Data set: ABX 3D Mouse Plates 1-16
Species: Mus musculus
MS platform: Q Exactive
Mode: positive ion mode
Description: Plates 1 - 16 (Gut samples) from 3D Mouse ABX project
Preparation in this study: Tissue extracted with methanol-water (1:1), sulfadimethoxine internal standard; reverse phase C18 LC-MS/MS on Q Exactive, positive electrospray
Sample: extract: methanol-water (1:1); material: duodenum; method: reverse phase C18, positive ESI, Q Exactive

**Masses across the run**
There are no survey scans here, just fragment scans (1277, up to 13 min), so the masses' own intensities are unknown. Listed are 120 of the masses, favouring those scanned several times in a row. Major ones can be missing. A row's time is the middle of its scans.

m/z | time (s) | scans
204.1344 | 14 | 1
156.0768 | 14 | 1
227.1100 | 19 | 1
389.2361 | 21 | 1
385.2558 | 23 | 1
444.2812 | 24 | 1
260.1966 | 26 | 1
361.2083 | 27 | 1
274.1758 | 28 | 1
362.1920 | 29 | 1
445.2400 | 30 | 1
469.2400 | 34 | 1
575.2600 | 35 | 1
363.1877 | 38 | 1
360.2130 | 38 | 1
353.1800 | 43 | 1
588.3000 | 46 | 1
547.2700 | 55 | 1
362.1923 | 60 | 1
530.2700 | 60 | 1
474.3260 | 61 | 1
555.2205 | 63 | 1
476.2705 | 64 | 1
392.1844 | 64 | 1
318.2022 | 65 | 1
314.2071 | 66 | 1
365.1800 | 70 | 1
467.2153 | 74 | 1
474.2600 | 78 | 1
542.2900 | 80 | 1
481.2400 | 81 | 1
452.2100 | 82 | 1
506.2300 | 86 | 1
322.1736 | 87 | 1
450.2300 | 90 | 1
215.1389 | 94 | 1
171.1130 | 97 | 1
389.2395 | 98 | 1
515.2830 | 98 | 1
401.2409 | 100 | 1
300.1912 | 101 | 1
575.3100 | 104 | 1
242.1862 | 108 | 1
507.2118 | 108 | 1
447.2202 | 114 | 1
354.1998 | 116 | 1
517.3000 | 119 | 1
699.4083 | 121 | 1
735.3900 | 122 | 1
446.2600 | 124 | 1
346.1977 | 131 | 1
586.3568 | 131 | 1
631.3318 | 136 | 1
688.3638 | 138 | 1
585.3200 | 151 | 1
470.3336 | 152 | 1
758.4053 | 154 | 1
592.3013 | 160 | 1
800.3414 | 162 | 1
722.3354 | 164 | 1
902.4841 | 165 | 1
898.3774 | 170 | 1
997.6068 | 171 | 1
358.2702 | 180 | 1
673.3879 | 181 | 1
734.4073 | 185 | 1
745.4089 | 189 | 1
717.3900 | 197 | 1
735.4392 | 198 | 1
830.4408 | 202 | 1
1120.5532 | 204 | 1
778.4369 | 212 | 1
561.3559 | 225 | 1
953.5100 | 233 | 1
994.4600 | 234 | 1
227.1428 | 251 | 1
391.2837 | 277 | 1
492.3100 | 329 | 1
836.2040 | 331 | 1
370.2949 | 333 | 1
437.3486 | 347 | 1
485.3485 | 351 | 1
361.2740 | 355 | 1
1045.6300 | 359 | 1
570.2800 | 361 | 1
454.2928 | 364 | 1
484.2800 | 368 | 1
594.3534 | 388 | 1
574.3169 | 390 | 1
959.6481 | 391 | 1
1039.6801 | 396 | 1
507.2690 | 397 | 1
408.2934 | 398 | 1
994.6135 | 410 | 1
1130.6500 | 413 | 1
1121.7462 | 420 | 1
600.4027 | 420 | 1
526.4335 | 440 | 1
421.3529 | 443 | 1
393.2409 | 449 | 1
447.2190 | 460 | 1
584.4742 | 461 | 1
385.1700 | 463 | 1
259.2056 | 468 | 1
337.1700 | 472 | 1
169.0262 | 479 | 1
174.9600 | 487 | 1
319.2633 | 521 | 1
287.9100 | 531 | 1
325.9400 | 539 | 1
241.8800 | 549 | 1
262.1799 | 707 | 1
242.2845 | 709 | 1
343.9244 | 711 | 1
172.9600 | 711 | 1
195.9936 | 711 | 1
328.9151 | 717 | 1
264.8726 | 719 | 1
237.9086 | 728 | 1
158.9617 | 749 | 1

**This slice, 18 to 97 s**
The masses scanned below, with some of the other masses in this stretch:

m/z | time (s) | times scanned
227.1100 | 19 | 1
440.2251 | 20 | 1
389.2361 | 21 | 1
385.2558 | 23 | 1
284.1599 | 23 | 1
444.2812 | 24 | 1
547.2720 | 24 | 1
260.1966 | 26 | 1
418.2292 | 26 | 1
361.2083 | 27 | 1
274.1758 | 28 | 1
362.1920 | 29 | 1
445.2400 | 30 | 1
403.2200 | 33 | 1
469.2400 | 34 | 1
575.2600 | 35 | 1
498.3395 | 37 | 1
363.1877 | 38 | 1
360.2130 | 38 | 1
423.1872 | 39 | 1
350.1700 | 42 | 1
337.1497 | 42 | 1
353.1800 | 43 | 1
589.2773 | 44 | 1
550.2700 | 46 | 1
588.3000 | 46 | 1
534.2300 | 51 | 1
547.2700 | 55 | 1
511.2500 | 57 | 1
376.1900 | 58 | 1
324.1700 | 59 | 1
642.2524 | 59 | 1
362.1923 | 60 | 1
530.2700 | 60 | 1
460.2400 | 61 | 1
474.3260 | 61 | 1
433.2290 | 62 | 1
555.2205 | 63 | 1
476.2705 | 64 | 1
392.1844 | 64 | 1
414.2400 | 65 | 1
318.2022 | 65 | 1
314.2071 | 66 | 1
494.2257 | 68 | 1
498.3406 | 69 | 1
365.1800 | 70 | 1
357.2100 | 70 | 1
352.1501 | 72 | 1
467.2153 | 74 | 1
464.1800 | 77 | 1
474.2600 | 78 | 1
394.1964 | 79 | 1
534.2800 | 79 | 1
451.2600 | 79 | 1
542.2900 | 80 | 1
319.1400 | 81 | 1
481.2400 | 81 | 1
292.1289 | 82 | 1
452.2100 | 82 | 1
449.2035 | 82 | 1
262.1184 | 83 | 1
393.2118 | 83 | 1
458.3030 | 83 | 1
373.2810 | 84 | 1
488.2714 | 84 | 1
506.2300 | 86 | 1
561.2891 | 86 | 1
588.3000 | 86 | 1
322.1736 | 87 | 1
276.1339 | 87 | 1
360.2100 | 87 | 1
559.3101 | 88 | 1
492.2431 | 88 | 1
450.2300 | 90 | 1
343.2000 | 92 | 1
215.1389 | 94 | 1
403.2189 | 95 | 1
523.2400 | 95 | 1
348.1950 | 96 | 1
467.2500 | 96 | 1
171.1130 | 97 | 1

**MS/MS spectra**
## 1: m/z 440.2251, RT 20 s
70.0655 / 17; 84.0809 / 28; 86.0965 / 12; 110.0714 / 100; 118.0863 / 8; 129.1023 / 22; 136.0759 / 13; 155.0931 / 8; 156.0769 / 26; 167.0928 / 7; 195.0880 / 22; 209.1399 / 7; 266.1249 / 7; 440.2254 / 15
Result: Ion C18H30N7O6+, likely [M+H]+ of C18H29N7O6; structure open. A better scan would help confirm this.
Peak formulas, by exact mass:
  440.2254 C18H30N7O6+ precursor
  266.1249 C11H16N5O3+ loss of C7H14N2O3
  209.1399 C10H17N4O+
  195.0880 C8H11N4O2+
  167.0928 C7H11N4O+
  156.0769 C6H10N3O2+
  155.0931 C6H11N4O+
  136.0759 C8H10NO+
  118.0863 C5H12NO2+
  110.0714 C5H8N3+
  86.0965 C5H12N+
  84.0809 C5H10N+
  70.0655 C4H8N+
Candidates for C18H29N7O6 [M+H]+, with the chance of each:
  0.20 CC(C)C(NC(=O)CNC(=O)C(CCC(N)=O)NC(=O)C(N)Cc1cnc[nH]1)C(=O)O (in silico)
  0.80 none of these

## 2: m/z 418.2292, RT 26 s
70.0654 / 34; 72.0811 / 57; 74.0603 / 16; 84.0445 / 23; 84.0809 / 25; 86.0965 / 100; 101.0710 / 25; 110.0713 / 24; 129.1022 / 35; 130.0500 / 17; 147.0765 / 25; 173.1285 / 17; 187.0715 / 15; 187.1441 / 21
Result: Best ion formula, uncertain: C17H32N5O7+. A better scan would help confirm this.
Peak formulas, by exact mass:
  187.1441 C9H19N2O2+
  187.0715 C7H11N2O4+
  173.1285 C8H17N2O2+
  147.0765 C5H11N2O3+
  130.0500 C5H8NO3+
  110.0713 C5H8N3+
  101.0710 C4H9N2O+
  86.0965 C5H12N+
  84.0809 C5H10N+
  84.0445 C4H6NO+
  74.0603 C3H8NO+
  72.0811 C4H10N+
  70.0654 C4H8N+

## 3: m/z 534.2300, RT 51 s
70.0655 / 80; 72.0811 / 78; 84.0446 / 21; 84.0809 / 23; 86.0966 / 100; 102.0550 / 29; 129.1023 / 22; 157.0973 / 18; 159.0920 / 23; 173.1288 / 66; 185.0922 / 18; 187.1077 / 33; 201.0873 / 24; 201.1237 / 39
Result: Low-mass fragments fit 173.1288 C8H17N2O2+, 159.0920 C10H11N2+, 157.0973 C7H13N2O2+, 102.0550 C4H8NO2+, 86.0966 C5H12N+, 84.0809 C5H10N+, 84.0446 C4H6NO+, 72.0811 C4H10N+, 70.0655 C4H8N+. Ranked ion formulas (unconfirmed): C22H36N3O12+, score 0.21. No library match.

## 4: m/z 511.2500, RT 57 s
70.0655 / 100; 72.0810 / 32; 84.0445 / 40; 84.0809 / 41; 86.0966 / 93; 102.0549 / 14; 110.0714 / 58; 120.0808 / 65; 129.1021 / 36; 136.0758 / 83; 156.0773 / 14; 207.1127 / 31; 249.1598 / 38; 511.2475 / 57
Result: Low-mass fragments fit 136.0758 C8H10NO+, 120.0808 C8H10N+, 110.0714 C5H8N3+, 102.0549 C4H8NO2+, 86.0966 C5H12N+, 84.0809 C5H10N+, 84.0445 C4H6NO+, 72.0810 C4H10N+, 70.0655 C4H8N+. Formula: undetermined. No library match.

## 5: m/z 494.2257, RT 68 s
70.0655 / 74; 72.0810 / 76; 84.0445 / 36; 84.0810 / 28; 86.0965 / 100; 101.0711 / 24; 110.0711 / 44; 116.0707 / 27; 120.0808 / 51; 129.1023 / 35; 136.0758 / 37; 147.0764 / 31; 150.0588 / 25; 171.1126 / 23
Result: Best ion formula, uncertain: C22H32N5O8+. The call may need more than this one scan.
Peak formulas, by exact mass:
  171.1126 C8H15N2O2+
  147.0764 C5H11N2O3+
  136.0758 C8H10NO+
  120.0808 C8H10N+
  116.0707 C5H10NO2+
  110.0711 C5H8N3+
  101.0711 C4H9N2O+
  86.0965 C5H12N+
  84.0810 C5H10N+
  84.0445 C4H6NO+
  72.0810 C4H10N+
  70.0655 C4H8N+
Candidates for C22H31N5O8 [M+H]+, with the chance of each:
  0.10 CC(C)C(NC(=O)C(N)Cc1ccccc1)C(=O)NC(CC(N)=O)C(=O)NC(CC(=O)O)C(=O)O (in silico)
  0.90 none of these

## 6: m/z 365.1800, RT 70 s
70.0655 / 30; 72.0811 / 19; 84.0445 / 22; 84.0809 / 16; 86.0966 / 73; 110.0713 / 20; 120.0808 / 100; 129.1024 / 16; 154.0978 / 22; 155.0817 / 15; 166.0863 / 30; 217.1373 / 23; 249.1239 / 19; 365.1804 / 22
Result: Best ion formula, uncertain: C15H26N4NaO5+. The call may need more than this one scan.
Peak formulas, by exact mass:
  365.1804 C15H26N4NaO5+ precursor
  249.1239 C13H17N2O3+
  166.0863 C9H12NO2+ loss of C6H14N3NaO3
  155.0817 C7H11N2O2+
  154.0978 C7H12N3O+
  120.0808 C8H10N+
  110.0713 C5H8N3+
  86.0966 C5H12N+
  84.0809 C5H10N+
  84.0445 C4H6NO+
  72.0811 C4H10N+
  70.0655 C4H8N+

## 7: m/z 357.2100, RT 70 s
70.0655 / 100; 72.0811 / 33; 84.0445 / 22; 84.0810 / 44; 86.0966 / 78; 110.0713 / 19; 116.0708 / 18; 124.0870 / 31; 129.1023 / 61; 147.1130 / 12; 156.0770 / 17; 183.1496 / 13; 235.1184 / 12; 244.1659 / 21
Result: Low-mass fragments fit 156.0770 C6H10N3O2+, 147.1130 C6H15N2O2+, 124.0870 C6H10N3+, 116.0708 C5H10NO2+, 110.0713 C5H8N3+, 86.0966 C5H12N+, 84.0810 C5H10N+, 84.0445 C4H6NO+, 72.0811 C4H10N+, 70.0655 C4H8N+. Formula: undetermined. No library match.

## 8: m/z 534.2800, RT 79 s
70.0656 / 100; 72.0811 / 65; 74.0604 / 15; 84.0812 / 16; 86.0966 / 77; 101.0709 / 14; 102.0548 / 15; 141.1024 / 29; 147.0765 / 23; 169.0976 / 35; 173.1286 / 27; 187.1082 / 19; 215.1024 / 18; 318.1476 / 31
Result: Low-mass fragments fit 173.1286 C8H17N2O2+, 169.0976 C8H13N2O2+, 147.0765 C5H11N2O3+, 141.1024 C7H13N2O+, 102.0548 C4H8NO2+, 101.0709 C4H9N2O+, 86.0966 C5H12N+, 84.0812 C5H10N+, 74.0604 C3H8NO+, 72.0811 C4H10N+, 70.0656 C4H8N+. Ranked ion formulas (unconfirmed): C27H40N3O8+, score 0.10. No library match.

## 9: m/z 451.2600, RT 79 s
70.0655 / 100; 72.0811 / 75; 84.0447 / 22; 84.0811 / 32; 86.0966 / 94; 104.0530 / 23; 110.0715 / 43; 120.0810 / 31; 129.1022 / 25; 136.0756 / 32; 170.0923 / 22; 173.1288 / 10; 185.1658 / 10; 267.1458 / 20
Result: Low-mass fragments fit 173.1288 C8H17N2O2+, 170.0923 C7H12N3O2+, 136.0756 C8H10NO+, 120.0810 C8H10N+, 110.0715 C5H8N3+, 86.0966 C5H12N+, 84.0811 C5H10N+, 84.0447 C4H6NO+, 72.0811 C4H10N+, 70.0655 C4H8N+. Formula: undetermined. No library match.

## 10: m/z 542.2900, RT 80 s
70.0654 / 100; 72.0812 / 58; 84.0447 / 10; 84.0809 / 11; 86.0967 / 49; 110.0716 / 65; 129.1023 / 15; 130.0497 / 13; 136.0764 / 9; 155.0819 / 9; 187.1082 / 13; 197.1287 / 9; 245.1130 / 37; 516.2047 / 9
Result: Low-mass fragments fit 155.0819 C7H11N2O2+, 136.0764 C8H10NO+, 130.0497 C5H8NO3+, 110.0716 C5H8N3+, 86.0967 C5H12N+, 84.0809 C5H10N+, 84.0447 C4H6NO+, 72.0812 C4H10N+, 70.0654 C4H8N+. Ranked ion formulas (unconfirmed): C26H44N3O7S+, score 0.38. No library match.

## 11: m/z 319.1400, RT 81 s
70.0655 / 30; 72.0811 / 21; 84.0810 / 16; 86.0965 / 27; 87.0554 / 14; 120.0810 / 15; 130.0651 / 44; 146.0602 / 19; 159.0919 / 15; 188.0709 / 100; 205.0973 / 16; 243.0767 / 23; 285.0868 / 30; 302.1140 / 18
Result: Likely Asn-Trp, NC(=O)CC(N)C(=O)NC(Cc1c[nH]c2ccccc12)C(=O)O or a close isomer (C15H18N4O4, [M+H]+).
Peak formulas, by exact mass:
  302.1140 C15H16N3O4+ loss of NH3
  243.0767 C13H11N2O3+ loss of C2H8N2O
  205.0973 C11H13N2O2+ loss of C4H6N2O2
  188.0709 C11H10NO2+ loss of C4H9N3O2
  159.0919 C10H11N2+ loss of C5H8N2O4
  146.0602 C9H8NO+ loss of C6H11N3O3
  130.0651 C9H8N+ loss of C6H11N3O4
  120.0810 C8H10N+ loss of C7H9N3O4
  87.0554 C3H7N2O+
  86.0965 C5H12N+
  84.0810 C5H10N+
  72.0811 C4H10N+
  70.0655 C4H8N+

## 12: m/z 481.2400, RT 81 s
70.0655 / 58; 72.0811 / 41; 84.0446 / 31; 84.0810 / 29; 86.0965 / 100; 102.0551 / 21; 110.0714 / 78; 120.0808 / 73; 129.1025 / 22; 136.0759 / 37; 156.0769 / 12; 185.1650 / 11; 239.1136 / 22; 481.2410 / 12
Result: Low-mass fragments fit 156.0769 C6H10N3O2+, 136.0759 C8H10NO+, 120.0808 C8H10N+, 110.0714 C5H8N3+, 102.0551 C4H8NO2+, 86.0965 C5H12N+, 84.0810 C5H10N+, 84.0446 C4H6NO+, 72.0811 C4H10N+, 70.0655 C4H8N+. Ranked ion formulas (unconfirmed): C21H33N6O7+, score 0.13. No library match.

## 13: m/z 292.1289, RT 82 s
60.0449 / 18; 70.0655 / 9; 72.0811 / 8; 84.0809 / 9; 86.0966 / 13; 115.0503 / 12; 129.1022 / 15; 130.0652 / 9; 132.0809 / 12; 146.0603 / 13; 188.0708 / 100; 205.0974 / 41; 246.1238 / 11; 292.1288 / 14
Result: Likely NC(CO)C(=O)NC(Cc1c[nH]c2ccccc12)C(=O)O or a close isomer (C14H17N3O4, [M+H]+).
Peak formulas, by exact mass:
  292.1288 C14H18N3O4+ precursor
  246.1238 C13H16N3O2+ loss of CH2O2
  205.0974 C11H13N2O2+ loss of C3H5NO2
  188.0708 C11H10NO2+ loss of C3H8N2O2
  146.0603 C9H8NO+ loss of C5H10N2O3
  132.0809 C9H10N+ loss of C5H8N2O4
  130.0652 C9H8N+ loss of C5H10N2O4
  115.0503 C4H7N2O2+ loss of C10H11NO2
  86.0966 C5H12N+
  84.0809 C5H10N+
  72.0811 C4H10N+
  70.0655 C4H8N+
  60.0449 C2H6NO+

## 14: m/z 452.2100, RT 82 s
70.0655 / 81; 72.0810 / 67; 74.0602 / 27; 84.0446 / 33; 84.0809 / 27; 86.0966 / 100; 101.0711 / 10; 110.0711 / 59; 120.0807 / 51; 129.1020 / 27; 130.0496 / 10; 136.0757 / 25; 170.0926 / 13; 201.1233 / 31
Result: Ion C18H31N5NaO7+, likely [M+Na]+ of C18H31N5O7; structure open. Another ion of the same compound would help confirm this.
Peak formulas, by exact mass:
  201.1233 C9H17N2O3+
  170.0926 C7H12N3O2+
  136.0757 C8H10NO+
  130.0496 C5H8NO3+
  120.0807 C8H10N+
  110.0711 C5H8N3+
  101.0711 C4H9N2O+
  86.0966 C5H12N+
  84.0809 C5H10N+
  84.0446 C4H6NO+
  74.0602 C3H8NO+
  72.0810 C4H10N+
  70.0655 C4H8N+

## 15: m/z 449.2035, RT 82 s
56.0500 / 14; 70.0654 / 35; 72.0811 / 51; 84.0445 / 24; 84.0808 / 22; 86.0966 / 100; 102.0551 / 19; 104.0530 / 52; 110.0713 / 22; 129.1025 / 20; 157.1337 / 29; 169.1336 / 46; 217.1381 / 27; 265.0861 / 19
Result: Low-mass fragments fit 169.1336 C9H17N2O+, 157.1337 C8H17N2O+, 110.0713 C5H8N3+, 102.0551 C4H8NO2+, 86.0966 C5H12N+, 84.0808 C5H10N+, 84.0445 C4H6NO+, 72.0811 C4H10N+, 70.0654 C4H8N+, 56.0500 C3H6N+. Formula: undetermined. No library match.

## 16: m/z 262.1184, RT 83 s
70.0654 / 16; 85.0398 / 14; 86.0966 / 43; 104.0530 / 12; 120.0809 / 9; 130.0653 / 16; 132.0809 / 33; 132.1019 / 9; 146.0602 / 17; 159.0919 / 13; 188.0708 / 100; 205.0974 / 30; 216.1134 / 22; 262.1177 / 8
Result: Likely Glycyl-tryptophan, NCC(=O)NC(Cc1c[nH]c2ccccc12)C(=O)O or a close isomer (C13H15N3O3, [M+H]+).
Peak formulas, by exact mass:
  262.1177 C13H16N3O3+ precursor
  216.1134 C12H14N3O+ loss of CH2O2
  205.0974 C11H13N2O2+ loss of C2H3NO
  188.0708 C11H10NO2+ loss of C2H6N2O
  159.0919 C10H11N2+ loss of C3H5NO3
  146.0602 C9H8NO+ loss of C4H8N2O2
  132.0809 C9H10N+ loss of C4H6N2O3
  130.0653 C9H8N+ loss of C4H8N2O3
  120.0809 C8H10N+ loss of C5H6N2O3
  86.0966 C5H12N+ loss of C8H4N2O3
  85.0398 C3H5N2O+ loss of C10H11NO2
  70.0654 C4H8N+ loss of C9H8N2O3

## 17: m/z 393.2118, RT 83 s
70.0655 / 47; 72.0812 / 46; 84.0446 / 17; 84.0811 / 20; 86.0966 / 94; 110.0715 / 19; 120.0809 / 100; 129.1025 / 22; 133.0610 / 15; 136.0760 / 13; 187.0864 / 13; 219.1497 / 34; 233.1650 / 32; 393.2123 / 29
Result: Tentatively Leu-Phe-Asn, CC(C)CC(N)C(=O)NC(Cc1ccccc1)C(=O)NC(CC(N)=O)C(=O)O or a related isomer (C19H28N4O5, [M+H]+). Likely class: Polypeptides.
Peak formulas, by exact mass:
  393.2123 C19H29N4O5+ precursor
  233.1650 C14H21N2O+ loss of C5H8N2O4
  219.1497 C13H19N2O+ loss of C6H10N2O4
  187.0864 C11H11N2O+
  136.0760 C8H10NO+
  133.0610 C4H9N2O3+
  120.0809 C8H10N+
  110.0715 C5H8N3+
  86.0966 C5H12N+
  84.0811 C5H10N+
  84.0446 C4H6NO+
  72.0812 C4H10N+
  70.0655 C4H8N+

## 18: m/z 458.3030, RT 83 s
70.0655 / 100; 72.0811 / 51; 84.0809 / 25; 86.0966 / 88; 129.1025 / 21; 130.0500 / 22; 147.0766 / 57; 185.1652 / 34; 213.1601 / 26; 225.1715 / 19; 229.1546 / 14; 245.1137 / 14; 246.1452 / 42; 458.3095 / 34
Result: Low-mass fragments fit 147.0766 C5H11N2O3+, 130.0500 C5H8NO3+, 86.0966 C5H12N+, 84.0809 C5H10N+, 72.0811 C4H10N+, 70.0655 C4H8N+. Formula: undetermined. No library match.

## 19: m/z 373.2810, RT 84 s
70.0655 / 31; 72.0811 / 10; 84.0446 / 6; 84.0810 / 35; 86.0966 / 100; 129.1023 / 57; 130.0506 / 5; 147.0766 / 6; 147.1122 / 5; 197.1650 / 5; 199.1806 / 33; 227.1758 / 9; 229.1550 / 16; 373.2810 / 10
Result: Tentatively Leu-Lys-Leu, CC(C)CC(N)C(=O)NC(CCCCN)C(=O)NC(CC(C)C)C(=O)O or a related isomer (C18H36N4O4, [M+H]+).
Peak formulas, by exact mass:
  373.2810 C18H37N4O4+ precursor
  229.1550 C11H21N2O3+ loss of C7H16N2O
  227.1758 C12H23N2O2+ loss of C6H14N2O2
  199.1806 C11H23N2O+ loss of C7H14N2O3
  197.1650 C11H21N2O+ loss of C7H16N2O3
  147.1122 C6H15N2O2+
  147.0766 C5H11N2O3+
  130.0506 C5H8NO3+
  86.0966 C5H12N+
  84.0810 C5H10N+
  84.0446 C4H6NO+
  72.0811 C4H10N+
  70.0655 C4H8N+

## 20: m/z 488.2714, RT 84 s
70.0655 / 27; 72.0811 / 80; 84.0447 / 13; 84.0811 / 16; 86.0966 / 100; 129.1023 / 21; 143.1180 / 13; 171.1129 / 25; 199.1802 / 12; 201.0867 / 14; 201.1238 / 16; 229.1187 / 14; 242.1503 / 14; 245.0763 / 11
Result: Best ion formula, uncertain: C21H38N5O8+.
Peak formulas, by exact mass:
  245.0763 C9H13N2O6+
  242.1503 C11H20N3O3+
  229.1187 C10H17N2O4+
  201.1238 C9H17N2O3+
  201.0867 C8H13N2O4+
  199.1802 C11H23N2O+
  171.1129 C8H15N2O2+
  143.1180 C7H15N2O+
  86.0966 C5H12N+
  84.0811 C5H10N+
  84.0447 C4H6NO+
  72.0811 C4H10N+
  70.0655 C4H8N+

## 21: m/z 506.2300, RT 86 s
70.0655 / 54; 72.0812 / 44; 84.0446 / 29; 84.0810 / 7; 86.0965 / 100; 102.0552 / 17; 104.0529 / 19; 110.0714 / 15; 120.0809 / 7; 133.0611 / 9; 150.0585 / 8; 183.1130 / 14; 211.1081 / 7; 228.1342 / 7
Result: Low-mass fragments fit 120.0809 C8H10N+, 110.0714 C5H8N3+, 102.0552 C4H8NO2+, 86.0965 C5H12N+, 84.0810 C5H10N+, 84.0446 C4H6NO+, 72.0812 C4H10N+, 70.0655 C4H8N+. Formula: undetermined. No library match.

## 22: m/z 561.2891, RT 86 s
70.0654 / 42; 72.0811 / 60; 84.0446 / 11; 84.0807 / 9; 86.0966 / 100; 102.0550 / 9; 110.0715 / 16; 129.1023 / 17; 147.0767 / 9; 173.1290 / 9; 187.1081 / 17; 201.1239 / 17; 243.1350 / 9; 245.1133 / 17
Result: Low-mass fragments fit 173.1290 C8H17N2O2+, 147.0767 C5H11N2O3+, 110.0715 C5H8N3+, 102.0550 C4H8NO2+, 86.0966 C5H12N+, 84.0807 C5H10N+, 84.0446 C4H6NO+, 72.0811 C4H10N+, 70.0654 C4H8N+. Ranked ion formulas (unconfirmed): C26H42N4NaO8+, score 0.10. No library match.

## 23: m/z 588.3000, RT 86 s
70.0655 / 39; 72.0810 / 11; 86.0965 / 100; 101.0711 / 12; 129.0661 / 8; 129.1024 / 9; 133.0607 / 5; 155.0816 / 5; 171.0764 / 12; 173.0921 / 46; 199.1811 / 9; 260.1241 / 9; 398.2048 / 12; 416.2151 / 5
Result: Low-mass fragments fit 173.0921 C7H13N2O3+, 171.0764 C7H11N2O3+, 129.0661 C5H9N2O2+, 101.0711 C4H9N2O+, 86.0965 C5H12N+, 72.0810 C4H10N+, 70.0655 C4H8N+. Formula: undetermined. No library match.

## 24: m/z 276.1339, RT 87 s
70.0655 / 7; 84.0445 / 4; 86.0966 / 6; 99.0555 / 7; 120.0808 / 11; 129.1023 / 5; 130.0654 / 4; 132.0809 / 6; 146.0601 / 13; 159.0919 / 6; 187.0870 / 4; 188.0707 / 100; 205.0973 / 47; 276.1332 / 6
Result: Likely Alanyl-tryptophan, CC(N)C(=O)NC(Cc1c[nH]c2ccccc12)C(=O)O or a close isomer (C14H17N3O3, [M+H]+).
Peak formulas, by exact mass:
  276.1332 C14H18N3O3+ precursor
  205.0973 C11H13N2O2+ loss of C3H5NO
  188.0707 C11H10NO2+ loss of C3H8N2O
  187.0870 C11H11N2O+ loss of C3H7NO2
  159.0919 C10H11N2+ loss of C4H7NO3
  146.0601 C9H8NO+ loss of C5H10N2O2
  132.0809 C9H10N+ loss of C5H8N2O3
  130.0654 C9H8N+ loss of C5H10N2O3
  120.0808 C8H10N+ loss of C6H8N2O3
  99.0555 C4H7N2O+ loss of C10H11NO2
  86.0966 C5H12N+ loss of C9H6N2O3
  84.0445 C4H6NO+ loss of C10H12N2O2
  70.0655 C4H8N+

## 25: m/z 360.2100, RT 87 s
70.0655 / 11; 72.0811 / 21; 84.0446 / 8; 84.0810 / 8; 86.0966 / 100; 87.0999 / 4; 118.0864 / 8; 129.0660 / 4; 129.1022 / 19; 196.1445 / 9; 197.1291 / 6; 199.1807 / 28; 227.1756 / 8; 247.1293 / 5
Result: Low-mass fragments fit 118.0864 C5H12NO2+, 86.0966 C5H12N+, 84.0810 C5H10N+, 84.0446 C4H6NO+, 72.0811 C4H10N+, 70.0655 C4H8N+. Ranked ion formulas (unconfirmed): C20H30N3OS+, score 0.18. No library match.

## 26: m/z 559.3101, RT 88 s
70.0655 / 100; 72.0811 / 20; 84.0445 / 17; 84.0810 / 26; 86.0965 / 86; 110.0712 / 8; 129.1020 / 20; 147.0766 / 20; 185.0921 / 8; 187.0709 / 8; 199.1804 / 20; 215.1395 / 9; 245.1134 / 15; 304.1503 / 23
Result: Best ion formula, uncertain: C24H43N6O9+.
Peak formulas, by exact mass:
  304.1503 C12H22N3O6+
  245.1134 C10H17N2O5+
  215.1395 C10H19N2O3+
  199.1804 C11H23N2O+
  187.0709 C7H11N2O4+
  185.0921 C8H13N2O3+
  147.0766 C5H11N2O3+
  110.0712 C5H8N3+
  86.0965 C5H12N+
  84.0810 C5H10N+
  84.0445 C4H6NO+
  72.0811 C4H10N+
  70.0655 C4H8N+

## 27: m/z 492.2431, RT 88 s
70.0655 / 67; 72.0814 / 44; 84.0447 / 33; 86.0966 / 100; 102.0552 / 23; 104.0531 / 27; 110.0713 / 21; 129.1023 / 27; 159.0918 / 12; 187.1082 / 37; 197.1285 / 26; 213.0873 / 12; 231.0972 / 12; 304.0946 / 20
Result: Best ion formula, uncertain: C23H34N5O7+. The call may need more than this one scan.
Peak formulas, by exact mass:
  304.0946 C16H16O6+•
  231.0972 C9H15N2O5+
  213.0873 C9H13N2O4+
  197.1285 C10H17N2O2+
  187.1082 C8H15N2O3+
  159.0918 C10H11N2+
  110.0713 C5H8N3+
  102.0552 C4H8NO2+
  86.0966 C5H12N+
  84.0447 C4H6NO+
  72.0814 C4H10N+
  70.0655 C4H8N+
Candidates for C23H33N5O7 [M+H]+, with the chance of each:
  0.10 CC(C)C(NC(=O)CN)C(=O)N1CC(O)CC1C(=O)NCC(=O)NC(Cc1ccccc1)C(=O)O (in silico)
  0.90 none of these

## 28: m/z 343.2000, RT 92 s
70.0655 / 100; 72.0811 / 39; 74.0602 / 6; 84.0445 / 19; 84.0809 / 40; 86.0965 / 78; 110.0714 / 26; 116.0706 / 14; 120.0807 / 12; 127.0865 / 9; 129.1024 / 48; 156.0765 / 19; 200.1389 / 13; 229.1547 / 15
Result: Low-mass fragments fit 127.0865 C6H11N2O+, 120.0807 C8H10N+, 116.0706 C5H10NO2+, 110.0714 C5H8N3+, 86.0965 C5H12N+, 84.0809 C5H10N+, 84.0445 C4H6NO+, 74.0602 C3H8NO+, 72.0811 C4H10N+, 70.0655 C4H8N+. Formula: undetermined. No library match.

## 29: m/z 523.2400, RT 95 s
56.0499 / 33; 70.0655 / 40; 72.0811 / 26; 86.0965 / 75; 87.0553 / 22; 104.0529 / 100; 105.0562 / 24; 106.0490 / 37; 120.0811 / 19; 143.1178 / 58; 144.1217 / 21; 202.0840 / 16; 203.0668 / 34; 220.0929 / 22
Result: Low-mass fragments fit 143.1178 C7H15N2O+, 120.0811 C8H10N+, 87.0553 C3H7N2O+, 86.0965 C5H12N+, 72.0811 C4H10N+, 70.0655 C4H8N+, 56.0499 C3H6N+. Formula: undetermined. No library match.

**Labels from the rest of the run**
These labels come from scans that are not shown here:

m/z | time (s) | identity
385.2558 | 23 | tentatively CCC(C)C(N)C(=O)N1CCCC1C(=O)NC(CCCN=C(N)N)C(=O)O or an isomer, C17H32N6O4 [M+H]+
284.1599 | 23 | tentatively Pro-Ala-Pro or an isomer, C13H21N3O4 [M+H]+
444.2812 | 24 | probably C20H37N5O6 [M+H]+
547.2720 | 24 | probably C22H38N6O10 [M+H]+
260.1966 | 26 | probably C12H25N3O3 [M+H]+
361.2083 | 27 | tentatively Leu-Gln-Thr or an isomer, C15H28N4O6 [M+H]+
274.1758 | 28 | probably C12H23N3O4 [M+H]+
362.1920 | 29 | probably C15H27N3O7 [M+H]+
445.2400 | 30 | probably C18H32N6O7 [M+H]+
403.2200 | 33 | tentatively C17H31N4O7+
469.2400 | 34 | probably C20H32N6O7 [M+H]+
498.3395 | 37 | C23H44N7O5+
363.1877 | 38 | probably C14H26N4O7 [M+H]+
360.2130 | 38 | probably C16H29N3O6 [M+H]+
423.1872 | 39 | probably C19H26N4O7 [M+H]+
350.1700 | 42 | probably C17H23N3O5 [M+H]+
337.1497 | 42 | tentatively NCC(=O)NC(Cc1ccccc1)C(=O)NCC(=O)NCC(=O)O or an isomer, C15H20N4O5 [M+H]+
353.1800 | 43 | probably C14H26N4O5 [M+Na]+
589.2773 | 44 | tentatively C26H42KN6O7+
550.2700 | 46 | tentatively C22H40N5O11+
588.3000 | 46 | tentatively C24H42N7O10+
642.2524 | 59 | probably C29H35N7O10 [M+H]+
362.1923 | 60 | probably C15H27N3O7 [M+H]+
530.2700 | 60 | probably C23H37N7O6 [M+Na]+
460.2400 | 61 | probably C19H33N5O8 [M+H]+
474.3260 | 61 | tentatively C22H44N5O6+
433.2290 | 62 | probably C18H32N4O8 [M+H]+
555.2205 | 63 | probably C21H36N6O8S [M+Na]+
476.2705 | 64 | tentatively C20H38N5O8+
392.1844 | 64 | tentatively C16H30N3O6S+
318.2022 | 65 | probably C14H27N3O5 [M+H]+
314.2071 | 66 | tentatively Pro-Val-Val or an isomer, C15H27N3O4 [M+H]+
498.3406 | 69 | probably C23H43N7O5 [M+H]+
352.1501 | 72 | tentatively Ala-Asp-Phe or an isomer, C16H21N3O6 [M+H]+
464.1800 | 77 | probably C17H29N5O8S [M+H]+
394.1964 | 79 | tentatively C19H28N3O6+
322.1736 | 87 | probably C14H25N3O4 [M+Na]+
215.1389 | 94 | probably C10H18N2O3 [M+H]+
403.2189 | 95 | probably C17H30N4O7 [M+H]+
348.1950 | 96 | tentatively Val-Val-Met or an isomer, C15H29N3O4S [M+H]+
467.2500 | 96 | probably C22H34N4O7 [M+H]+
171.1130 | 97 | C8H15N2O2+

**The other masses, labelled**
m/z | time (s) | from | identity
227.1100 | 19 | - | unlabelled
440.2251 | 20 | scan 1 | probably C18H29N7O6 [M+H]+
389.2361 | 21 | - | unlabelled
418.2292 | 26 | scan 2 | tentatively C17H32N5O7+
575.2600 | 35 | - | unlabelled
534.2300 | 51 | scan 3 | unlabelled
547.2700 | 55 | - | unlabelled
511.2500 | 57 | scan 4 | unlabelled
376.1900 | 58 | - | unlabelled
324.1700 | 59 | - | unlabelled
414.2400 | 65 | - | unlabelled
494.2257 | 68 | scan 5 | tentatively C22H32N5O8+
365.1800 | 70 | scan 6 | tentatively C15H26N4NaO5+
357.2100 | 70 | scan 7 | unlabelled
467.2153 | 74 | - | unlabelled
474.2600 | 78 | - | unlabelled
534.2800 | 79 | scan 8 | unlabelled
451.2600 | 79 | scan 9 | unlabelled
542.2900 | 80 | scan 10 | unlabelled
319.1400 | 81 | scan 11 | likely Asn-Trp or an isomer, C15H18N4O4 [M+H]+
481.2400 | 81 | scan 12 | unlabelled
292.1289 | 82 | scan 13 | likely NC(CO)C(=O)NC(Cc1c[nH]c2ccccc12)C(=O)O or an isomer, C14H17N3O4 [M+H]+
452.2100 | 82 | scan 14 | probably C18H31N5O7 [M+Na]+
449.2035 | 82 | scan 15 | unlabelled
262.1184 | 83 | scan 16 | likely Glycyl-tryptophan or an isomer, C13H15N3O3 [M+H]+
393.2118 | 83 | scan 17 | tentatively Leu-Phe-Asn or an isomer, C19H28N4O5 [M+H]+
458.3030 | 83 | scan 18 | unlabelled
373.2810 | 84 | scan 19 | tentatively Leu-Lys-Leu or an isomer, C18H36N4O4 [M+H]+
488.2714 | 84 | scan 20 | tentatively C21H38N5O8+
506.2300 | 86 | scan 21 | unlabelled
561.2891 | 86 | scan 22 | unlabelled
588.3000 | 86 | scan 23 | unlabelled
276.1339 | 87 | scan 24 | likely Alanyl-tryptophan or an isomer, C14H17N3O3 [M+H]+
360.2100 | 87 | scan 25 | unlabelled
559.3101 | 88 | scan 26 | tentatively C24H43N6O9+
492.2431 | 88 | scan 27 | tentatively C23H34N5O7+
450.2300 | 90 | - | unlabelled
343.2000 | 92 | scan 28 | unlabelled
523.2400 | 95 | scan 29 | unlabelled